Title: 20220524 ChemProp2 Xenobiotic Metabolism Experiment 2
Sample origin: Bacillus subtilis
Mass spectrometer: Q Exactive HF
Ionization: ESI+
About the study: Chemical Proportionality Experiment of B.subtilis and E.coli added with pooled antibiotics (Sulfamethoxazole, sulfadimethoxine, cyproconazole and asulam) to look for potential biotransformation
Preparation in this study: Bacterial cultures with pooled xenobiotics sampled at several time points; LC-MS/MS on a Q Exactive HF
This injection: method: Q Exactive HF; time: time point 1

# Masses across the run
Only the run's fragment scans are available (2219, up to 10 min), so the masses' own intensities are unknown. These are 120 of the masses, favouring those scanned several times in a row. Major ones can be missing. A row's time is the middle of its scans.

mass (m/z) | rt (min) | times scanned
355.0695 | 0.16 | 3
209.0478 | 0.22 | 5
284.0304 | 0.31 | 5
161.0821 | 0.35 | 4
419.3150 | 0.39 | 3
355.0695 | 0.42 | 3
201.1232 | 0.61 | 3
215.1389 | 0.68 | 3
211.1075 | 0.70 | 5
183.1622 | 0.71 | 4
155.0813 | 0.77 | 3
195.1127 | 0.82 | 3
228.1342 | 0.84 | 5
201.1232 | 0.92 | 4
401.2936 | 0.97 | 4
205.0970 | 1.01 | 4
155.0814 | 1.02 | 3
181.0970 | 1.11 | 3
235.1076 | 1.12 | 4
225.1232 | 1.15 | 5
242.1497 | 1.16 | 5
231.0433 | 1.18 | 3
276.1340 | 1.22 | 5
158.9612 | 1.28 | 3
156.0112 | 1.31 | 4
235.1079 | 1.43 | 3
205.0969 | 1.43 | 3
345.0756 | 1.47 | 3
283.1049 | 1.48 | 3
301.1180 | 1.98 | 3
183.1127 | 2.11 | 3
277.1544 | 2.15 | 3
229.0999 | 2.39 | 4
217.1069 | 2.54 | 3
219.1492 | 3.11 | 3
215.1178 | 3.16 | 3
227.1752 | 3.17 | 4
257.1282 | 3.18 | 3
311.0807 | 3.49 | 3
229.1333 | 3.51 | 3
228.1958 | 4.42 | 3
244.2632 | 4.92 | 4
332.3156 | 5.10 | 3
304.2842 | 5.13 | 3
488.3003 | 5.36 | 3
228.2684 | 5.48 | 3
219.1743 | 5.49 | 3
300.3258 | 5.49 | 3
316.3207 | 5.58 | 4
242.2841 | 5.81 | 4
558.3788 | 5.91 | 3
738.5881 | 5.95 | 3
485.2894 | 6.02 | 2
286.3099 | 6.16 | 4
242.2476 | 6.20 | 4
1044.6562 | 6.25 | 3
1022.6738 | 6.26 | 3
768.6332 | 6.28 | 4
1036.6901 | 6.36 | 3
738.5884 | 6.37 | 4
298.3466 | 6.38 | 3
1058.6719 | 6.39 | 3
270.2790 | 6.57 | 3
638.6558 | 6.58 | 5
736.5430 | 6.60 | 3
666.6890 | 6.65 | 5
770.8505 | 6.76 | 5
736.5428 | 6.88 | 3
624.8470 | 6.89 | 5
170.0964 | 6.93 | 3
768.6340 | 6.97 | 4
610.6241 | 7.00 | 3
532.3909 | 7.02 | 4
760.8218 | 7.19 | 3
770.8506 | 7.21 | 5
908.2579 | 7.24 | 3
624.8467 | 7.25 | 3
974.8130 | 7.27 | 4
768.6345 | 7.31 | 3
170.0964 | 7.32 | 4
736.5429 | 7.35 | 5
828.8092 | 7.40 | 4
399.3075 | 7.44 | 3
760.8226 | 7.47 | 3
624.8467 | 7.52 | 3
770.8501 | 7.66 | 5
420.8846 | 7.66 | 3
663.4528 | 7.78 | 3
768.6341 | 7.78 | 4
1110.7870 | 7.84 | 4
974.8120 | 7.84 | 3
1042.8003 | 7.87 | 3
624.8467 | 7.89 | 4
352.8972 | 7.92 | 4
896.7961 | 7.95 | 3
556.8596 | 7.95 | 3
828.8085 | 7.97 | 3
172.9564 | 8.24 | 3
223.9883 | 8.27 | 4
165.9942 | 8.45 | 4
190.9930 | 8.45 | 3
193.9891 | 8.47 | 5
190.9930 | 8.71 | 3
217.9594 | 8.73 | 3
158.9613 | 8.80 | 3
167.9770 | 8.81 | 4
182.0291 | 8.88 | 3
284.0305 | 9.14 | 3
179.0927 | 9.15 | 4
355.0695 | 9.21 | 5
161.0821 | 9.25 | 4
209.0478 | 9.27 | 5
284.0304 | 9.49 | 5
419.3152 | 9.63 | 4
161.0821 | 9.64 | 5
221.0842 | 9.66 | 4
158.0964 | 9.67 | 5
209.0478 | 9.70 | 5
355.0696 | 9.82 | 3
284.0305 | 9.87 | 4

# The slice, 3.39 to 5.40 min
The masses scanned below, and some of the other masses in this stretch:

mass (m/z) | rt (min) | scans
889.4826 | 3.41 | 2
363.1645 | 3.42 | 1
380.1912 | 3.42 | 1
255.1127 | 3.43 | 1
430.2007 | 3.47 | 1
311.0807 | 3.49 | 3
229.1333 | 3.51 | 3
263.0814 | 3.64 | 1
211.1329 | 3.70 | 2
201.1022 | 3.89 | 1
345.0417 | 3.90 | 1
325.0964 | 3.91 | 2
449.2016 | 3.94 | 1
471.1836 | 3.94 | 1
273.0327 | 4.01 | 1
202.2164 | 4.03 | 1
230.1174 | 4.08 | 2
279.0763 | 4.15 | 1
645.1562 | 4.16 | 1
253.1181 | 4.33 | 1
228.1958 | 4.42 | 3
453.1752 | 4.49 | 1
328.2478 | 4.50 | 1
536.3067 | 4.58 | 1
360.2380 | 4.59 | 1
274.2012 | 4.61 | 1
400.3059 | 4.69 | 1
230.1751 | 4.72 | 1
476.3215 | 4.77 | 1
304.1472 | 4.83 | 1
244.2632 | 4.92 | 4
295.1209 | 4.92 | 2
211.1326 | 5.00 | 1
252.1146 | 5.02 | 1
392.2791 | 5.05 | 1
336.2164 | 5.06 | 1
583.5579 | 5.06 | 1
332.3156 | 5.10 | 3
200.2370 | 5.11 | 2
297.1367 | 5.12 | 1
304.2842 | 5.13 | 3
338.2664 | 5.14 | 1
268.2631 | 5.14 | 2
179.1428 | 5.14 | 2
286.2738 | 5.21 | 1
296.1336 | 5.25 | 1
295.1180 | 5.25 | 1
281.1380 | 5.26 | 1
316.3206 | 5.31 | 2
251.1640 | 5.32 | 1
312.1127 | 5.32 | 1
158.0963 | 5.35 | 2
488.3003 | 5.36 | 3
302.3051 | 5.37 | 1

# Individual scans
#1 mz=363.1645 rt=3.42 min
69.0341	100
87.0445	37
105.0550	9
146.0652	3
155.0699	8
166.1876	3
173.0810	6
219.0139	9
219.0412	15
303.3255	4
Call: [M+H]+ of C16H26O9; best candidate, uncertain: CC(O)CC(=O)OC(C)CC(=O)OC(C)CC(=O)OC(C)CC(=O)O. Class: Carboxylic acids and derivatives.
Assigned peaks:
  219.0139 C7H7O8+ (loss of C9H20O)
  173.0810 C8H13O4+ (loss of C8H14O5)
  155.0699 C8H11O3+
  105.0550 C4H9O3+
  87.0445 C4H7O2+
  69.0341 C4H5O+
Candidates for C16H26O9 [M+H]+, with the chance of each:
  CC(O)CC(=O)OC(C)CC(=O)OC(C)CC(=O)OC(C)CC(=O)O: 56%
  not listed: 44%

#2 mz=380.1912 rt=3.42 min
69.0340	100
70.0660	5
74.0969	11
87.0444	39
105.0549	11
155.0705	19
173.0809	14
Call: Elutes with scan 1, and the two masses fit one molecule, C16H26O9, as [M+H]+ there and [M+NH4]+ here. [M+NH4]+ of C16H26O9, probably CC(O)CC(=O)OC(C)CC(=O)OC(C)CC(=O)OC(C)CC(=O)O. Class: Carboxylic acids and derivatives.
Assigned peaks:
  173.0809 C8H13O4+
  155.0705 C8H11O3+
  105.0549 C4H9O3+
  87.0444 C4H7O2+
  69.0340 C4H5O+
Candidates for C16H26O9 [M+NH4]+, with the chance of each:
  CC(O)CC(=O)OC(C)CC(=O)OC(C)CC(=O)OC(C)CC(=O)O: 77%
  not listed: 23%

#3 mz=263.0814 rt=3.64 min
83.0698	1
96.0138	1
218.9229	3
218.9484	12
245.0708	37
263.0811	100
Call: C16H11N2O2+; most likely C16H10N2O2 as [M+H]+. No structure assigned.
Assigned peaks:
  263.0811 precursor
  245.0708 C16H9N2O+ (loss of H2O)
Candidates for C16H10N2O2 [M+H]+, with the chance of each:
  5,7-dihydroquinolino[3,4-b]quinoline-6,12-dione, O=c1[nH]c2ccccc2c2c(=O)c3ccccc3[nH]c12: 6%
  OC=c1cc(O)c2nccc3c4ccccc4nc1c23: 4%
  not listed: 90%

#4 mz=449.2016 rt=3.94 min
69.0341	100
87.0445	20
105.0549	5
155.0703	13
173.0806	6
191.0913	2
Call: [M+H]+ of C20H32O11, probably CC(O)CC(=O)OC(C)CC(=O)OC(C)CC(=O)OC(C)CC(=O)OC(C)CC(=O)O. Class: Carboxylic acids and derivatives.
Assigned peaks:
  173.0806 C8H13O4+
  155.0703 C8H11O3+
  105.0549 C4H9O3+
  87.0445 C4H7O2+
  69.0341 C4H5O+
Candidates for C20H32O11 [M+H]+, with the chance of each:
  CC(O)CC(=O)OC(C)CC(=O)OC(C)CC(=O)OC(C)CC(=O)OC(C)CC(=O)O: 77%
  not listed: 23%

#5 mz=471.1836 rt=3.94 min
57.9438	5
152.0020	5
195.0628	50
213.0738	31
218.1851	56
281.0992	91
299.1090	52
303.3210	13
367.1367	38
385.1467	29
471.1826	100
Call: Appears at about the same time as scan 4, and together they fit one molecule, C20H32O11, as [M+H]+ there and [M+Na]+ here. [M+Na]+ of C20H32O11, probably CC(O)CC(=O)OC(C)CC(=O)OC(C)CC(=O)OC(C)CC(=O)OC(C)CC(=O)O. Class: Carboxylic acids and derivatives.
Assigned peaks:
  471.1826 precursor
  385.1467 C16H26NaO9+ (loss of C4H6O2)
  367.1367 C16H24NaO8+ (loss of C4H8O3)
  281.0992 C12H18NaO6+ (loss of C8H14O5)
  213.0738 C8H14NaO5+
  195.0628 C8H12NaO4+
Candidates for C20H32O11 [M+Na]+, with the chance of each:
  CC(O)CC(=O)OC(C)CC(=O)OC(C)CC(=O)OC(C)CC(=O)OC(C)CC(=O)O: 77%
  not listed: 23%

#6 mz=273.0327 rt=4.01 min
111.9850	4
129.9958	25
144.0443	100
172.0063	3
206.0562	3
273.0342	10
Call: [M+H]+ of C13H8N2O3S, probably Indolokine A5, O=C(O)c1csc(C(=O)c2c[nH]c3ccccc23)n1. Class: Indoles and derivatives.
Assigned peaks:
  273.0342 precursor
  144.0443 C9H6NO+ (piece *C(=O)c1c[nH]c2ccccc12)
  129.9958 C4H4NO2S+ (piece *c1nc(C(=O)O)cs1)
Candidates for C13H8N2O3S [M+H]+, with the chance of each:
  Indolokine A5, O=C(O)c1csc(C(=O)c2c[nH]c3ccccc23)n1: 73%
  1H-indole-3-carbonyl 1,3-thiazole-4-carboxylate, O=C(OC(=O)c1c[nH]c2ccccc12)c1cscn1: 3%
  not listed: 24%

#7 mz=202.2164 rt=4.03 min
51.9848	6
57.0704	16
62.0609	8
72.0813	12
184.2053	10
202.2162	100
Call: C12H28NO+; most likely C12H27NO as [M+H]+. No structure assigned.
Assigned peaks:
  202.2162 precursor
  184.2053 C12H26N+ (loss of H2O)
  72.0813 C4H10N+ (loss of C8H18O)
  62.0609 C2H8NO+ (loss of C10H20)
  57.0704 C4H9+ (loss of C8H19NO)
Candidates for C12H27NO [M+H]+, with the chance of each:
  1-(nonylamino)propan-2-ol, CCCCCCCCCNCC(C)O: 6%
  2-(8-methylnonylamino)ethanol, CC(C)CCCCCCCNCCO: 4%
  N-methyl-N-undecylhydroxylamine, CCCCCCCCCCCN(C)O: 3%
  3-[bis(2-methylpropyl)amino]-2-methylpropan-1-ol, CC(C)CN(CC(C)C)CC(C)CO (in silico): 3%
  not listed: 84%

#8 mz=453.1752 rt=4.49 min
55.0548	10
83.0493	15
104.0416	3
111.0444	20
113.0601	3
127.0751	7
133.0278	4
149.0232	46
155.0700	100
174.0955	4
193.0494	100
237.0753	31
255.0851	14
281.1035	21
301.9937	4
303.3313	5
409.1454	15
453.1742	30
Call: [M+H]+ of C22H28O10; a weak lead is O=C1CCCCC(=O)OCCOCCOC(=O)c2cccc(c2)C(=O)OCCOCCO1 or something close to it. Class: Carboxylic acids and derivatives.
Assigned peaks:
  453.1742 precursor
  237.0753 C12H13O5+
  193.0494 C10H9O4+
  155.0700 C8H11O3+
  149.0232 C8H5O3+
  127.0751 C7H11O2+
  111.0444 C6H7O2+
  83.0493 C5H7O+
  55.0548 C4H7+

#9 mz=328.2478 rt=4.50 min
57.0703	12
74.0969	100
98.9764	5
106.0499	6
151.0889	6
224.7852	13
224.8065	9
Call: A weak lead: FA 15:1 amide of serine, C18H33NO4, [M+H]+.
Assigned peaks:
  106.0499 C3H8NO3+
  74.0969 C4H12N+
  57.0703 C4H9+

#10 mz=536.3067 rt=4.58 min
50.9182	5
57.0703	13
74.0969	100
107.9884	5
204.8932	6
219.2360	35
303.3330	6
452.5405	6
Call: Small ions: 74.0969 C4H12N+, 57.0703 C4H9+.

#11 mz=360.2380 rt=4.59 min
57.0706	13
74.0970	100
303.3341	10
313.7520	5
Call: Ion formula probably C18H34NO6+.
Assigned peaks:
  74.0970 C4H12N+
  57.0706 C4H9+

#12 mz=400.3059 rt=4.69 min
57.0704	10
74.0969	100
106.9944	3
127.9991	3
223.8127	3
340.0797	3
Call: Ion formula probably C22H42NO5+. This scan alone may not settle the call.
Assigned peaks:
  74.0969 C4H12N+
  57.0704 C4H9+

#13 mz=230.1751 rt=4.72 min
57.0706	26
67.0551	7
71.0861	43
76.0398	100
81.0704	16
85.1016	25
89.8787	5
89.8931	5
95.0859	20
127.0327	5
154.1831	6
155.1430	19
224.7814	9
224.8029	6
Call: [M+H]+ of C12H23NO3; a weak lead is Gly-C10:0, CCCCCCCCCC(=O)NCC(=O)O or something close to it. Class: Carboxylic acids and derivatives.
Assigned peaks:
  155.1430 C10H19O+ (loss of C2H5NO2)
  95.0859 C7H11+ (loss of C5H13NO3)
  85.1016 C6H13+ (loss of C6H11NO3)
  81.0704 C6H9+ (loss of C6H15NO3)
  76.0398 C2H6NO2+ (loss of C10H18O)
  71.0861 C5H11+ (loss of C7H13NO3)
  67.0551 C5H7+ (loss of C7H17NO3)
  57.0706 C4H9+ (loss of C8H15NO3)
Candidates for C12H23NO3 [M+H]+, with the chance of each:
  Gly-C10:0, CCCCCCCCCC(=O)NCC(=O)O: 45%
  not listed: 55%

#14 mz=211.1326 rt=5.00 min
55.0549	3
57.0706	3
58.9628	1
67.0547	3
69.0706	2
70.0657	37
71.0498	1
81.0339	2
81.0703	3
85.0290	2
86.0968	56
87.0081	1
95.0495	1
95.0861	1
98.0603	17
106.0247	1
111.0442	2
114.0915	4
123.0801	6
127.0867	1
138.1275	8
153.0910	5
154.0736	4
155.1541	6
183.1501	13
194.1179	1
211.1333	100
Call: Small ions: 153.0910 C9H13O2+, 138.1275 C9H16N+, 123.0801 C8H11O+, 86.0968 C5H12N+, 81.0703 C6H9+, 67.0547 C5H7+.

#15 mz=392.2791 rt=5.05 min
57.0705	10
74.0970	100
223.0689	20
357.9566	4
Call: Ion formula probably C23H38NO4+.
Assigned peaks:
  74.0970 C4H12N+
  57.0705 C4H9+
Candidates for C23H37NO4 [M+H]+, with the chance of each:
  methyl 4-[11-(butylamino)-11-oxoundecoxy]benzoate, CCCCNC(=O)CCCCCCCCCCOc1ccc(C(=O)OC)cc1: 42%
  CCN(CC)C(=O)C1CCC2C3CCC(=O)C(C)(CCC(=O)O)C3CCC12C: 9%
  not listed: 49%

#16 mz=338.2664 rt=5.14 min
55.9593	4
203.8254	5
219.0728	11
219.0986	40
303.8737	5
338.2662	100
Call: Ion formula probably C18H37NNaO3+. This ion alone may not settle the call.

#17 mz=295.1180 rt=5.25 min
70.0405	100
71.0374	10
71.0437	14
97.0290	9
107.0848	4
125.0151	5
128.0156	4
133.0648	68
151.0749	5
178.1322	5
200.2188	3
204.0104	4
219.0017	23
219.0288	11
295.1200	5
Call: Ion formula probably C15H19O6+. This scan alone may not settle the call.
Assigned peaks:
  295.1200 precursor
  151.0749 C9H11O2+ (loss of C6H8O4)
  133.0648 C9H9O+ (loss of C6H10O5)
  107.0848 C8H11+ (loss of C7H8O6)
  97.0290 C5H5O2+ (loss of C10H14O4)

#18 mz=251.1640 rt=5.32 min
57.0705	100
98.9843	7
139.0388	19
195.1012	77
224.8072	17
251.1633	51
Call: Likely 3,5-Di-Tert-Butyl-4-Hydroxybenzoic Acid, CC(C)(C)c1cc(C(=O)O)cc(C(C)(C)C)c1O or a close isomer (C15H22O3, [M+H]+). Class: Benzene and substituted derivatives.
Assigned peaks:
  251.1633 precursor
  195.1012 C11H15O3+ (loss of C4H8)
  139.0388 C7H7O3+ (loss of C8H16)
  57.0705 C4H9+ (loss of C11H14O3)
Candidates for C15H22O3 [M+H]+, with the chance of each:
  3,5-Di-Tert-Butyl-4-Hydroxybenzoic Acid, CC(C)(C)c1cc(C(=O)O)cc(C(C)(C)C)c1O: 23%
  not listed: 77%

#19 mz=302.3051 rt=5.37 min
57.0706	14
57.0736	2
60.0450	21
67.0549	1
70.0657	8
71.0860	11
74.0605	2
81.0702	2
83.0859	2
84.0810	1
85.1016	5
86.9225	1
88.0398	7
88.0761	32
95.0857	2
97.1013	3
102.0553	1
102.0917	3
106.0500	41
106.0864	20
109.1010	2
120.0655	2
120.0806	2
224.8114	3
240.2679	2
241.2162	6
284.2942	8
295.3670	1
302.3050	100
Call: The ion is C18H40NO2+. Class: Fatty Acyls.
Assigned peaks:
  302.3050 precursor
  284.2942 C18H38NO+ (loss of H2O)
  240.2679 C16H34N+ (loss of C2H6O2)
  109.1010 C8H13+
  97.1013 C7H13+
  95.0857 C7H11+
  85.1016 C6H13+
  81.0702 C6H9+
  71.0860 C5H11+
  57.0706 C4H9+

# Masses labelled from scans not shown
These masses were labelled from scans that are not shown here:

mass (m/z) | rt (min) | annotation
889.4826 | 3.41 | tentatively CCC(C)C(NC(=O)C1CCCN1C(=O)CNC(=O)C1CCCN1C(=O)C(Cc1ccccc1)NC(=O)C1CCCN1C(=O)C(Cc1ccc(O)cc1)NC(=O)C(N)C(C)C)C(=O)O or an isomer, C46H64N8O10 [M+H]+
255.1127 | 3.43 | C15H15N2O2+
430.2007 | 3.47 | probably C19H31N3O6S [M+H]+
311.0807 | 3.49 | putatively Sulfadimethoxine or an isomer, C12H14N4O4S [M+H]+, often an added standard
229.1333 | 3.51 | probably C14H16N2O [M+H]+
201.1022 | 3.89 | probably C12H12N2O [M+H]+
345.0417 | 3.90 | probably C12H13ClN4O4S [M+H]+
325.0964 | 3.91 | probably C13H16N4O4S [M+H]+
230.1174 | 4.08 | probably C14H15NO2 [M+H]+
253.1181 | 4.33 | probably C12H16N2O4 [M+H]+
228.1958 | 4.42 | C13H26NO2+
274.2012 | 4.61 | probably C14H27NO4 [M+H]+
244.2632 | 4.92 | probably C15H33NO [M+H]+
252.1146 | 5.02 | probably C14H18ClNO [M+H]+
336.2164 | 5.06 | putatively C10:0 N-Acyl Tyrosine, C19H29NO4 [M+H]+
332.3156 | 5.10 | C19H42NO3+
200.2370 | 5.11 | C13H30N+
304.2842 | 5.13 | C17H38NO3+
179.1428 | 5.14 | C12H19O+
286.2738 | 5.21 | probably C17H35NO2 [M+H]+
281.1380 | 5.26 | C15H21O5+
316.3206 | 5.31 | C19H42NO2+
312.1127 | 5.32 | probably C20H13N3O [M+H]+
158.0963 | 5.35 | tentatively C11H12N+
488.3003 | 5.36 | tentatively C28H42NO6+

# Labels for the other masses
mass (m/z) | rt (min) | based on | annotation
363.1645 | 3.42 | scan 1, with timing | probably [M+H]+ of the molecule that gives 380.1912 (C16H26O9)
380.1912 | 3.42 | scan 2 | likely CC(O)CC(=O)OC(C)CC(=O)OC(C)CC(=O)OC(C)CC(=O)O, C16H26O9 [M+NH4]+
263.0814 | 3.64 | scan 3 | probably C16H10N2O2 [M+H]+
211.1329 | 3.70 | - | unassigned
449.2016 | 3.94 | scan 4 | likely CC(O)CC(=O)OC(C)CC(=O)OC(C)CC(=O)OC(C)CC(=O)OC(C)CC(=O)O, C20H32O11 [M+H]+
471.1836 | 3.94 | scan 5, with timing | probably [M+Na]+ of the molecule that gives 449.2016 (C20H32O11)
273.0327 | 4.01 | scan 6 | likely Indolokine A5, C13H8N2O3S [M+H]+
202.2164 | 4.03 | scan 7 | probably C12H27NO [M+H]+
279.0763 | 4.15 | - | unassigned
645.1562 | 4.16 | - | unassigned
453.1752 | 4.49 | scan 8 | tentatively O=C1CCCCC(=O)OCCOCCOC(=O)c2cccc(c2)C(=O)OCCOCCO1 or an isomer, C22H28O10 [M+H]+, usually a lab contaminant
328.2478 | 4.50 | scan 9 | tentatively FA 15:1 amide of serine, C18H33NO4 [M+H]+
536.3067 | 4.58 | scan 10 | unassigned
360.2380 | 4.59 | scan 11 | tentatively C18H34NO6+
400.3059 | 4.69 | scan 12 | tentatively C22H42NO5+
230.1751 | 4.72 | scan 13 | tentatively Gly-C10:0 or an isomer, C12H23NO3 [M+H]+
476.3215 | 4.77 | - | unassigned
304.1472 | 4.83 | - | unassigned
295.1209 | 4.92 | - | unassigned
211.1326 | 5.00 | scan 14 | unassigned
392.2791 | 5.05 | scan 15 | tentatively C23H38NO4+
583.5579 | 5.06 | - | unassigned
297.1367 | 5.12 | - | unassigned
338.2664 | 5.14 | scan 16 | tentatively C18H37NNaO3+
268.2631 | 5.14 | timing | probably [M+H-H2O]+ of the molecule that gives 286.2738 (C17H35NO2)
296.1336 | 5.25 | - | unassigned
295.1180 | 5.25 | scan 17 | tentatively C15H19O6+
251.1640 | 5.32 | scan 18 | likely 3,5-Di-Tert-Butyl-4-Hydroxybenzoic Acid or an isomer, C15H22O3 [M+H]+, usually a lab contaminant
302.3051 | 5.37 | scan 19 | C18H40NO2+

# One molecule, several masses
- At 3.42 min, 2 masses probably come from one molecule, likely CC(O)CC(=O)OC(C)CC(=O)OC(C)CC(=O)OC(C)CC(=O)O (C16H26O9): 380.1912 [M+NH4]+ and 363.1645 [M+H]+.
- At 3.94 min, 2 masses probably come from one molecule, likely CC(O)CC(=O)OC(C)CC(=O)OC(C)CC(=O)OC(C)CC(=O)OC(C)CC(=O)O (C20H32O11): 449.2016 [M+H]+ and 471.1836 [M+Na]+.
- At 5.21 min, 2 masses probably come from one molecule, C17H35NO2: 286.2738 [M+H]+ and 268.2631 [M+H-H2O]+.